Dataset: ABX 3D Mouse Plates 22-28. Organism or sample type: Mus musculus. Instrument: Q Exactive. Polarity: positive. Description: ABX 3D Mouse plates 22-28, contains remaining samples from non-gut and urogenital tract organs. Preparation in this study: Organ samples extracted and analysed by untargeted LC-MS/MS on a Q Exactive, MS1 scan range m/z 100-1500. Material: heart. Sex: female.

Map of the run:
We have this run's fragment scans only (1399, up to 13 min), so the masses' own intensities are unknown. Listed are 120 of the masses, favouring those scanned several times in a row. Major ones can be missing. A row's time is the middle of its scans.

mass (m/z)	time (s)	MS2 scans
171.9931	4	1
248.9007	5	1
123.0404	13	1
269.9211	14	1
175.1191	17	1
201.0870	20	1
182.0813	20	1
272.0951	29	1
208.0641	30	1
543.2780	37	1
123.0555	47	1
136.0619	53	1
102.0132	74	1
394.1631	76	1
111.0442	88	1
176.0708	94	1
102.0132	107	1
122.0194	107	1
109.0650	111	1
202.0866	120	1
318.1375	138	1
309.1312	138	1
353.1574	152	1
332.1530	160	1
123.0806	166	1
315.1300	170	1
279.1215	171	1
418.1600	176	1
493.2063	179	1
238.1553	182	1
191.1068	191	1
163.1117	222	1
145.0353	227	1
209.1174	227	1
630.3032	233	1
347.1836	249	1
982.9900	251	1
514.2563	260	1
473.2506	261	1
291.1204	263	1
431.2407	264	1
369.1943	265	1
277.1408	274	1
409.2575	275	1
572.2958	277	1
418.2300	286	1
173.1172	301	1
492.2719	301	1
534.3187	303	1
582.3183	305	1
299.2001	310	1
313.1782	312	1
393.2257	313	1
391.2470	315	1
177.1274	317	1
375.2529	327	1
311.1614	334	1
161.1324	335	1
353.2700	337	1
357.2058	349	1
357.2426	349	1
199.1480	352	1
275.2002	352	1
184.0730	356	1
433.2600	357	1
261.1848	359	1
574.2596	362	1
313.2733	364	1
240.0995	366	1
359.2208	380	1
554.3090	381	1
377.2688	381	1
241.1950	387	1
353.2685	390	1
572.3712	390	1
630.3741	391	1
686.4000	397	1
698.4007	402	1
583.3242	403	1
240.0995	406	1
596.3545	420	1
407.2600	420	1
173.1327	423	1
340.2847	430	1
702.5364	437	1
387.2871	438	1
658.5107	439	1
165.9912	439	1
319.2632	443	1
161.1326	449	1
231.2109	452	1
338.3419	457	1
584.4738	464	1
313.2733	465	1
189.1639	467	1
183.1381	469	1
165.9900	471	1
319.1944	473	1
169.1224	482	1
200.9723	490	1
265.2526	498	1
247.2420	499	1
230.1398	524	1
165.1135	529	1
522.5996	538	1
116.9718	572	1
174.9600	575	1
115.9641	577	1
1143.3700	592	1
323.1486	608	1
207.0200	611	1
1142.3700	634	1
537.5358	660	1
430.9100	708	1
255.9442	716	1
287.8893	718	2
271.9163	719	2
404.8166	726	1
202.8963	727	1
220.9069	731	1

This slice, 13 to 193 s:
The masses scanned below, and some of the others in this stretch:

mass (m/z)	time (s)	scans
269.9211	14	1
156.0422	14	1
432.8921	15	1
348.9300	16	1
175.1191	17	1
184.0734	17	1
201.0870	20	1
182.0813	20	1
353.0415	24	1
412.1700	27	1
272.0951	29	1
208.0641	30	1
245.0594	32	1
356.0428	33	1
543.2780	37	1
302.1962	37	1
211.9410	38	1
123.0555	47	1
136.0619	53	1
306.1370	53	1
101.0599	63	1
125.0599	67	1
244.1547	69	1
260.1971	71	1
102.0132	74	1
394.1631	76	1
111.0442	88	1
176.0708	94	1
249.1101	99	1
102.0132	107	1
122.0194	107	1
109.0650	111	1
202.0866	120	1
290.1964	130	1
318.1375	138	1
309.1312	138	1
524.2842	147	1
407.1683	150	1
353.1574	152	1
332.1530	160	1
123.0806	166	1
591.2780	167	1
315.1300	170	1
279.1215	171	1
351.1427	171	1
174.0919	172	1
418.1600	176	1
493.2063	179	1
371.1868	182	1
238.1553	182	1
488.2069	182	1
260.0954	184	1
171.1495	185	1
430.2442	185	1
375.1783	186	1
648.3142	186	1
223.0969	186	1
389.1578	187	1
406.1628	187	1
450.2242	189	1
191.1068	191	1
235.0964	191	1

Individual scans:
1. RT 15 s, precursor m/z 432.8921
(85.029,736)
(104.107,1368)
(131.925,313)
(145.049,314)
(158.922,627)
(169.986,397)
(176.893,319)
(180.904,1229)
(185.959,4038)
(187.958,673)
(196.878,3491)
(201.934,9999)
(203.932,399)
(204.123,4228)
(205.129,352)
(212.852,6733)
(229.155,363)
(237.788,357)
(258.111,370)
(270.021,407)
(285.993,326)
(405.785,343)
Fragments with one fitting formula: 104.107 C5H14NO+, 85.029 C4H5O2+.

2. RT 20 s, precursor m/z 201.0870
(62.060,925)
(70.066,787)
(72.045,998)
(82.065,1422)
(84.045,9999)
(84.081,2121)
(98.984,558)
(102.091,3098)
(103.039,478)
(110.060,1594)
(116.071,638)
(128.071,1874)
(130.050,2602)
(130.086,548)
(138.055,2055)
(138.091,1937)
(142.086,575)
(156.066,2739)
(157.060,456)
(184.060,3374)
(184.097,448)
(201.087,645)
The ion is C8H13N2O4+. (p = 0.99).
Fragment ions: 62.060 C2H8NO+; 70.066 C4H8N+; 72.045 C3H6NO+; 82.065 C5H8N+; 84.045 C4H6NO+; 84.081 C5H10N+; 102.091 C5H12NO+ (C3HNO3 lost); 103.039 C4H7O3+ (C4H6N2O lost); 110.060 C6H8NO+ (C2H5NO3 lost); 116.071 C5H10NO2+ (C3H3NO2 lost); 128.071 C6H10NO2+ (C2H3NO2 lost); 130.050 C5H8NO3+ (C3H5NO lost); 130.086 C6H12NO2+ (C2HNO2 lost); 138.055 C7H8NO2+ (CH5NO2 lost); 142.086 C7H12NO2+ (CHNO2 lost); 156.066 C7H10NO3+ (CH3NO lost); 157.060 C6H9N2O3+ (C2H4O lost); 184.060 C8H10NO4+ (NH3 lost); 201.087 C8H13N2O4+ precursor

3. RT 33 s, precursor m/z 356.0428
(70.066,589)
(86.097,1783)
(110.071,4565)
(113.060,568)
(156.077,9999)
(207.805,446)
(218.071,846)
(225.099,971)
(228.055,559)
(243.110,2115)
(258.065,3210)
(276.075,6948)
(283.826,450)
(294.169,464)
Mass differences fit H3PO4 to 258.065. Fragments with one fitting formula: 113.060 C6H9O2+, 110.071 C5H8N3+, 86.097 C5H12N+, 70.066 C4H8N+. Often a marker: 110.071 (histidine immonium), 86.097 (leucine or isoleucine immonium); isomers are possible.

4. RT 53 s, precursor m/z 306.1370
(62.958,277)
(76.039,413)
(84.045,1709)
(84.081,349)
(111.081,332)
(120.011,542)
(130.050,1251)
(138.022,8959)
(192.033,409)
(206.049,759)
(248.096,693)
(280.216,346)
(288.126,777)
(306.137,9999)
Best ion formula, uncertain: C13H24NO5S+. (p = 0.53).
Fragment ions: 76.039 C2H6NO2+; 84.045 C4H6NO+; 120.011 C3H6NO2S+; 130.050 C5H8NO3+; 138.022 C3H8NO3S+; 192.033 C6H10NO4S+; 206.049 C7H12NO4S+; 248.096 C10H18NO4S+ (C3H6O lost); 288.126 C13H22NO4S+ (H2O lost); 306.137 C13H24NO5S+ precursor

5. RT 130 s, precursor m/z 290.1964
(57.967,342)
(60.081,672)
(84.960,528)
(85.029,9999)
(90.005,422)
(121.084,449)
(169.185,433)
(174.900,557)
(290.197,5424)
CAR 7:0;O, C14H27NO5, [M+H]+; acylcarnitine by its class-specific fragments.
Fragment ions: 60.081 C3H10N+; 85.029 C4H5O2+; 290.197 C14H28NO5+ precursor

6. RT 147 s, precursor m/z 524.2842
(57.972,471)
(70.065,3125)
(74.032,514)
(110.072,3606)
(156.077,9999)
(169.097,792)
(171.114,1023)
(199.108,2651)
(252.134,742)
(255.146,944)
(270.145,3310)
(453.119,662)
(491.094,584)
C23H38N7O7+; most likely C23H37N7O7 as [M+H]+. No structure assigned. (p = 0.92).
Fragment ions: 70.065 C4H8N+; 110.072 C5H8N3+; 156.077 C6H10N3O2+; 169.097 C8H13N2O2+; 171.114 C8H15N2O2+; 199.108 C9H15N2O3+; 252.134 C12H18N3O3+; 255.146 C11H19N4O3+
Possible structures for C23H37N7O7 [M+H]+ (probability): CC(NC(=O)C1CCCN1C(=O)C(N)C(C)O)C(=O)NC(C(=O)NC(Cc1cnc[nH]1)C(=O)O)C(C)C (in silico) (0.18); other (0.82)

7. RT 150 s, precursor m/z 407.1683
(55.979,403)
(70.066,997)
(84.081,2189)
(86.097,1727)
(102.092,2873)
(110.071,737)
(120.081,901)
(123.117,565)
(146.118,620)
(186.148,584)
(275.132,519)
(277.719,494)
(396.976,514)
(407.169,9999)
Fragments with one fitting formula: 146.118 C7H16NO2+, 123.117 C9H15+, 120.081 C8H10N+, 110.071 C5H8N3+, 102.092 C5H12NO+, 86.097 C5H12N+, 84.081 C5H10N+, 70.066 C4H8N+. Often a marker: 120.081 (phenylalanine immonium), 110.071 (histidine immonium), 86.097 (leucine or isoleucine immonium); isomers are possible.

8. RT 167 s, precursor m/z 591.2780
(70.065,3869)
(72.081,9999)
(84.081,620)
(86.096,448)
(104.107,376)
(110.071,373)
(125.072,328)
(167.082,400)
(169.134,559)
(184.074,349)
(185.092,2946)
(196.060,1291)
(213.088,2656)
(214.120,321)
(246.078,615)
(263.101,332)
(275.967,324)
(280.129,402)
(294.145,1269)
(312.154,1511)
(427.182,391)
C27H39N6O9+; most likely C27H38N6O9 as [M+H]+. No structure assigned. (p = 0.93).
Fragment ions: 70.065 C4H8N+; 72.081 C4H10N+; 84.081 C5H10N+; 86.096 C5H12N+; 167.082 C8H11N2O2+; 169.134 C9H17N2O+; 185.092 C8H13N2O3+; 196.060 C9H10NO4+; 246.078 C14H8N5+; 280.129 C13H18N3O4+; 294.145 C14H20N3O4+
Possible structures for C27H38N6O9 [M+H]+ (probability): CC(C)C(NC(=O)C1CCCN1C(=O)C(N)CC(=O)O)C(=O)NC(CC(N)=O)C(=O)NC(Cc1ccccc1)C(=O)O (in silico) (0.21); other (0.79)

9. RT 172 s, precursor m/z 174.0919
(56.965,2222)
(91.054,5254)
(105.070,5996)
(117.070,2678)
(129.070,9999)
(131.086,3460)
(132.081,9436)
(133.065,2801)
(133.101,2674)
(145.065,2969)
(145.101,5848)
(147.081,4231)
The ion is C11H12NO+. May be an in-source fragment. (p = 0.92).
Fragment ions: 91.054 C7H7+ (C4H5NO lost); 105.070 C8H9+ (C3H3NO lost); 117.070 C9H9+ (C2H3NO lost); 129.070 C10H9+ (CH3NO lost); 131.086 C10H11+ (HNCO lost); 132.081 C9H10N+ (C2H2O lost); 133.065 C9H9O+ (C2H3N lost); 145.065 C10H9O+ (CH3N lost); 147.081 C10H11O+ (HCN lost)

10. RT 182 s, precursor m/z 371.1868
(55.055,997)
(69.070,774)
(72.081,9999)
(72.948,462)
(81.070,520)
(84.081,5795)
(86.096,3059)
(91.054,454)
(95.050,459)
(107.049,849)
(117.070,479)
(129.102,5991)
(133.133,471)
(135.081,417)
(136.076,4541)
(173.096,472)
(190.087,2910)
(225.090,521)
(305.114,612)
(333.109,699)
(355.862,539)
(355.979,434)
Fragments with one fitting formula: 136.076 C8H10NO+, 129.102 C6H13N2O+, 107.049 C7H7O+, 86.096 C5H12N+, 84.081 C5H10N+, 81.070 C6H9+, 72.081 C4H10N+, 69.070 C5H9+, 55.055 C4H7+. Often a marker: 136.076 (tyrosine immonium), 86.096 (leucine or isoleucine immonium), 84.081 (lysine or pipecolate immonium); isomers are possible. Ranked ion formulas (unconfirmed): C23H23N4O+, score 0.30.

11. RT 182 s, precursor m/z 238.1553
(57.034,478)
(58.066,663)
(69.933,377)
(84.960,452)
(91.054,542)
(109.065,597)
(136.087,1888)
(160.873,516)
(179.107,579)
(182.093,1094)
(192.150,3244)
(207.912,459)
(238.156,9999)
C12H20N3O2+; most likely C12H19N3O2 as [M+H]+. No structure assigned. (p = 0.82).
Fragment ions: 57.034 C3H5O+; 58.066 C3H8N+; 91.054 C7H7+; 109.065 C7H9O+; 136.087 C7H10N3+; 179.107 C11H15O2+ (CH5N3 lost); 182.093 C8H12N3O2+ (C4H8 lost); 192.150 C11H18N3+ (CH2O2 lost); 238.156 C12H20N3O2+ precursor
Possible structures for C12H19N3O2 [M+H]+ (probability): Cc1cc(C)nc(N(CC(=O)O)CC(C)C)n1 (0.17); Cc1ncc(N(CC(=O)O)CC(C)C)nc1C (0.03); other (0.80)

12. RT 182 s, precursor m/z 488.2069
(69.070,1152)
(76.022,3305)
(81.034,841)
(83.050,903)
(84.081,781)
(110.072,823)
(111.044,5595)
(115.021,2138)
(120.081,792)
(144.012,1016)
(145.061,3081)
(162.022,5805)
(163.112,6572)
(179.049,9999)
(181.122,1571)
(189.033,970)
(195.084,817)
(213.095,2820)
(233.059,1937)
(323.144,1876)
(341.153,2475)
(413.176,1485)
Best ion formula, uncertain: C21H34N3O8S+. (p = 0.58).
Fragment ions: 69.070 C5H9+; 76.022 C2H6NS+; 81.034 C5H5O+; 83.050 C5H7O+; 84.081 C5H10N+; 110.072 C5H8N3+; 111.044 C6H7O2+; 115.021 C5H7OS+; 120.081 C8H10N+; 144.012 C5H6NO2S+; 145.061 C5H9N2O3+; 162.022 C5H8NO3S+; 163.112 C11H15O+; 181.122 C11H17O2+; 195.084 C11H15OS+; 213.095 C11H17O2S+; 341.153 C16H25N2O4S+; 413.176 C19H29N2O6S+ (C2H5NO2 lost)

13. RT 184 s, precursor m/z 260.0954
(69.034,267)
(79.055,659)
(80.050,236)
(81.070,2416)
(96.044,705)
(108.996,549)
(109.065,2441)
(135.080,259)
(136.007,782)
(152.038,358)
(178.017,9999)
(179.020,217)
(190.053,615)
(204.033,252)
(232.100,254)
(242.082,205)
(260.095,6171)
C11H18NO4S+ fits the precursor's mass; [M+H]+ of C11H17NO4S. Structure not assigned.
Fragment ions: 79.055 C6H7+; 81.070 C6H9+; 96.044 C5H6NO+; 108.996 C2H5O3S+; 109.065 C7H9O+; 136.007 C3H6NO3S+; 178.017 C5H8NO4S+ (C6H10 lost); 190.053 C7H12NO3S+ (C4H6O lost); 260.095 C11H18NO4S+ precursor

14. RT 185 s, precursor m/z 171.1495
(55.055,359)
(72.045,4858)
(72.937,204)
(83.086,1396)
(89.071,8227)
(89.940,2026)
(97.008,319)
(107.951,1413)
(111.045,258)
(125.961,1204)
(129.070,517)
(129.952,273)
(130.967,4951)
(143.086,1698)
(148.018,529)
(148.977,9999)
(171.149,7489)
Best ion formula, uncertain: C9H19N2O+.

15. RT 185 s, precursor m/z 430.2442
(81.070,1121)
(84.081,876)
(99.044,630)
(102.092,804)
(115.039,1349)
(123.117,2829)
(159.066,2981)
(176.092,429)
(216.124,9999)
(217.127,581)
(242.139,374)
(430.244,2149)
[M+H]+ of C21H35NO8, probably COC(=O)CCC(=O)OCCN1C(C)(C)CC(OC(=O)CCC(=O)OC)CC1(C)C. (p = 0.78). Class: Carboxylic acids and derivatives.
Fragment ions: 81.070 C6H9+; 84.081 C5H10N+ tetrahydropyridinium (piperidine type); 99.044 C5H7O2+; 102.092 C5H12NO+; 115.039 C5H7O3+ (piece *C(=O)CCC(=O)OC); 123.117 C9H15+; 159.066 C7H11O4+ (piece *CCOC(=O)CCC(=O)OC); 176.092 C7H14NO4+; 216.124 C10H18NO4+; 430.244 C21H36NO8+ precursor
Possible structures for C21H35NO8 [M+H]+ (probability): COC(=O)CCC(=O)OCCN1C(C)(C)CC(OC(=O)CCC(=O)OC)CC1(C)C (0.78); other (0.22)

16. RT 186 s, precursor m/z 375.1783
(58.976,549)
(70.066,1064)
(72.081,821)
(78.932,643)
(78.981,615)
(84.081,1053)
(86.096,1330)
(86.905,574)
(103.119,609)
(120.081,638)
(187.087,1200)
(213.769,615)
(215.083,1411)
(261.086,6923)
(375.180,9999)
Fragments with one fitting formula: 120.081 C8H10N+, 86.096 C5H12N+, 84.081 C5H10N+, 72.081 C4H10N+, 70.066 C4H8N+. Often a marker: 86.096 (leucine or isoleucine immonium), 84.081 (lysine or pipecolate immonium), 70.066 (proline immonium); isomers are possible.

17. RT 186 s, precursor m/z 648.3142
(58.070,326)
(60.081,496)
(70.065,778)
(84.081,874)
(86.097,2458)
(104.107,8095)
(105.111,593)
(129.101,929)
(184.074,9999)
Best ion formula, uncertain: C28H52NNaO12P+. Another ion of the same compound would help confirm this. (p = 0.83).
Fragment ions: 60.081 C3H10N+; 70.065 C4H8N+; 84.081 C5H10N+; 86.097 C5H12N+; 104.107 C5H14NO+

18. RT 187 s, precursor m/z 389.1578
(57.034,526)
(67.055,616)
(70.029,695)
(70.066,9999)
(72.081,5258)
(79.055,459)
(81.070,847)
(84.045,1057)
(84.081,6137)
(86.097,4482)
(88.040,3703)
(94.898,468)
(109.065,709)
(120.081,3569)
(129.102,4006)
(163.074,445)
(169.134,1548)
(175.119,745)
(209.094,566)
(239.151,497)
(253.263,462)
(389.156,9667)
Fragments with one fitting formula: 169.134 C9H17N2O+, 129.102 C6H13N2O+, 120.081 C8H10N+, 109.065 C7H9O+, 88.040 C3H6NO2+, 86.097 C5H12N+, 84.081 C5H10N+, 84.045 C4H6NO+, 81.070 C6H9+, 72.081 C4H10N+, 70.066 C4H8N+, 70.029 C3H4NO+, 67.055 C5H7+, 57.034 C3H5O+. Often a marker: 120.081 (phenylalanine immonium), 86.097 (leucine or isoleucine immonium), 84.081 (lysine or pipecolate immonium); isomers are possible.

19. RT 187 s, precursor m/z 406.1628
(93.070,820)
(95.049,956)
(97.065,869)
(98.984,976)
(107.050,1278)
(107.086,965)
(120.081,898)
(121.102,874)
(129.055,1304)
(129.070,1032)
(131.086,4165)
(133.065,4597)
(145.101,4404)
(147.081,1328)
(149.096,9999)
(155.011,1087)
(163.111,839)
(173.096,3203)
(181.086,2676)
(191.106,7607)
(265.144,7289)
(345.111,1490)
Mass differences fit C2H8NO4P to 265.144. Fragments with one fitting formula: 149.096 C10H13O+, 145.101 C11H13+, 131.086 C10H11+, 129.070 C10H9+, 129.055 C6H9O3+, 121.102 C9H13+, 120.081 C8H10N+, 107.086 C8H11+, 107.050 C7H7O+, 97.065 C6H9O+, 95.049 C6H7O+, 93.070 C7H9+. Ranked ion formulas (unconfirmed): C17H29NO8P+, score 0.12; C18H29ClNO7+, score 0.10.

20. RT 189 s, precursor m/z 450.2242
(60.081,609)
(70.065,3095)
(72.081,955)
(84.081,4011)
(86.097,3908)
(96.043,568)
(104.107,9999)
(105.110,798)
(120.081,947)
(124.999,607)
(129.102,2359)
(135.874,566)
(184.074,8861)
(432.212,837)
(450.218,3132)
Tentatively the lipid PC 12:2 (C20H36NO8P, [M+H]+). This scan alone may not settle the call. (p = 0.56).
Fragment ions: 60.081 C3H10N+; 70.065 C4H8N+; 72.081 C4H10N+; 84.081 C5H10N+; 86.097 C5H12N+; 104.107 C5H14NO+; 120.081 C8H10N+; 124.999 C2H6O4P+; 184.074 C5H15NO4P+

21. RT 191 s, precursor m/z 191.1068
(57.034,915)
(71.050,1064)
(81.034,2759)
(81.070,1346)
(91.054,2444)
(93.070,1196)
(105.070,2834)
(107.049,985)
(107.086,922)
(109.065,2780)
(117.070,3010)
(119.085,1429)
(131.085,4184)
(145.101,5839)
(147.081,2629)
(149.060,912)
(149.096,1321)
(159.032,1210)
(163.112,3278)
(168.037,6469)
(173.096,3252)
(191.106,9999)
The ion is C12H15O2+. (p = 1.00).
Fragment ions: 57.034 C3H5O+; 71.050 C4H7O+; 81.034 C5H5O+; 81.070 C6H9+; 91.054 C7H7+; 93.070 C7H9+ (C5H6O2 lost); 105.070 C8H9+ (C4H6O2 lost); 107.049 C7H7O+ (C5H8O lost); 107.086 C8H11+ (C4H4O2 lost); 109.065 C7H9O+ (C5H6O lost); 117.070 C9H9+ (C3H6O2 lost); 119.085 C9H11+ (C3H4O2 lost); 131.085 C10H11+ (C2H4O2 lost); 145.101 C11H13+ (CH2O2 lost); 147.081 C10H11O+ (C2H4O lost); 149.060 C9H9O2+ (C3H6 lost); 149.096 C10H13O+ (C2H2O lost); 163.112 C11H15O+ (CO lost); 173.096 C12H13O+ (H2O lost); 191.106 C12H15O2+ precursor

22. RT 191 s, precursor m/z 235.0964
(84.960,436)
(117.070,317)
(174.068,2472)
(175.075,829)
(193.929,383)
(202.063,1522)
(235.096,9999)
C13H15O4+; most likely C13H14O4 as [M+H]+. No structure assigned. This scan alone may not settle the call. (p = 0.72).
Fragment ions: 117.070 C9H9+; 174.068 C11H10O2+•; 175.075 C11H11O2+ (C2H4O2 lost); 202.063 C12H10O3+•; 235.096 C13H15O4+ precursor

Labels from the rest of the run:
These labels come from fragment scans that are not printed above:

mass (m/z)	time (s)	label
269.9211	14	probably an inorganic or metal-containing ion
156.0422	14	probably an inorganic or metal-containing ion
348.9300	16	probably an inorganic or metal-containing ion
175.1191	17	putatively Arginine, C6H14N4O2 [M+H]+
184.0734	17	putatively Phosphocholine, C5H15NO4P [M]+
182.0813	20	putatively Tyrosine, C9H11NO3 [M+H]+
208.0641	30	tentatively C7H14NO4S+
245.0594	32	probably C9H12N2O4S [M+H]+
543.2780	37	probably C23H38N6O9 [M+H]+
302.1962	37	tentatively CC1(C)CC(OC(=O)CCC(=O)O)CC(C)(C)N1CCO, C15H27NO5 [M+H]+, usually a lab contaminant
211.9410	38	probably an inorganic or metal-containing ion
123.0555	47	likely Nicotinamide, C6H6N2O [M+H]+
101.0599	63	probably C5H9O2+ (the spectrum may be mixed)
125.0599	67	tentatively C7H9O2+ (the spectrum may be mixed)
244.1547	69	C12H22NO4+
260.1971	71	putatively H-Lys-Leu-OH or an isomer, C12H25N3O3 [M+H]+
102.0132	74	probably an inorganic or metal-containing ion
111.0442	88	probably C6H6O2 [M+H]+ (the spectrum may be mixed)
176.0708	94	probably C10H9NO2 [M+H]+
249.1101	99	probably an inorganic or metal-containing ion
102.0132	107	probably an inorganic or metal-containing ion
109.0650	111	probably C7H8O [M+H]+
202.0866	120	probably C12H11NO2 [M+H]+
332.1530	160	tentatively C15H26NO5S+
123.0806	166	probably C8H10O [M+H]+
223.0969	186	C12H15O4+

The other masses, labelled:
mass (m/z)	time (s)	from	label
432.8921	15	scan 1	unknown
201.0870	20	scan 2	C8H13N2O4+
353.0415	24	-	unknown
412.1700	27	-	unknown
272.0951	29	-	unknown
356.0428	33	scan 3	unknown
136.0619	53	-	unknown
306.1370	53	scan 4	tentatively C13H24NO5S+
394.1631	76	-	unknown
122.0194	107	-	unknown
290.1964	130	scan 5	CAR 7:0;O, C14H27NO5 [M+H]+
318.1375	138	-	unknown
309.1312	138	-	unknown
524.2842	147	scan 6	probably C23H37N7O7 [M+H]+
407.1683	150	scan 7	unknown
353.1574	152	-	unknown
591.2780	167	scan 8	probably C27H38N6O9 [M+H]+
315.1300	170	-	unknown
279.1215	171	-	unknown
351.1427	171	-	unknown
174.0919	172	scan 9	probably C11H12NO+
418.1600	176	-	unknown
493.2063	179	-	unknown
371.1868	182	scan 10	unknown
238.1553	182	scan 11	probably C12H19N3O2 [M+H]+
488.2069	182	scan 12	tentatively C21H34N3O8S+
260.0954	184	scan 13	probably C11H17NO4S [M+H]+
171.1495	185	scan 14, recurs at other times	tentatively C9H19N2O+ (perhaps background, or a peak's tail)
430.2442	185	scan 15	likely COC(=O)CCC(=O)OCCN1C(C)(C)CC(OC(=O)CCC(=O)OC)CC1(C)C, C21H35NO8 [M+H]+, usually a lab contaminant
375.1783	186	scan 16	unknown
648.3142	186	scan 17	tentatively C28H52NNaO12P+
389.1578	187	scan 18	unknown
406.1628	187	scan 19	unknown
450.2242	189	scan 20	tentatively PC 12:2, C20H36NO8P [M+H]+
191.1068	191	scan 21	C12H15O2+
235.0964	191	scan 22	probably C13H14O4 [M+H]+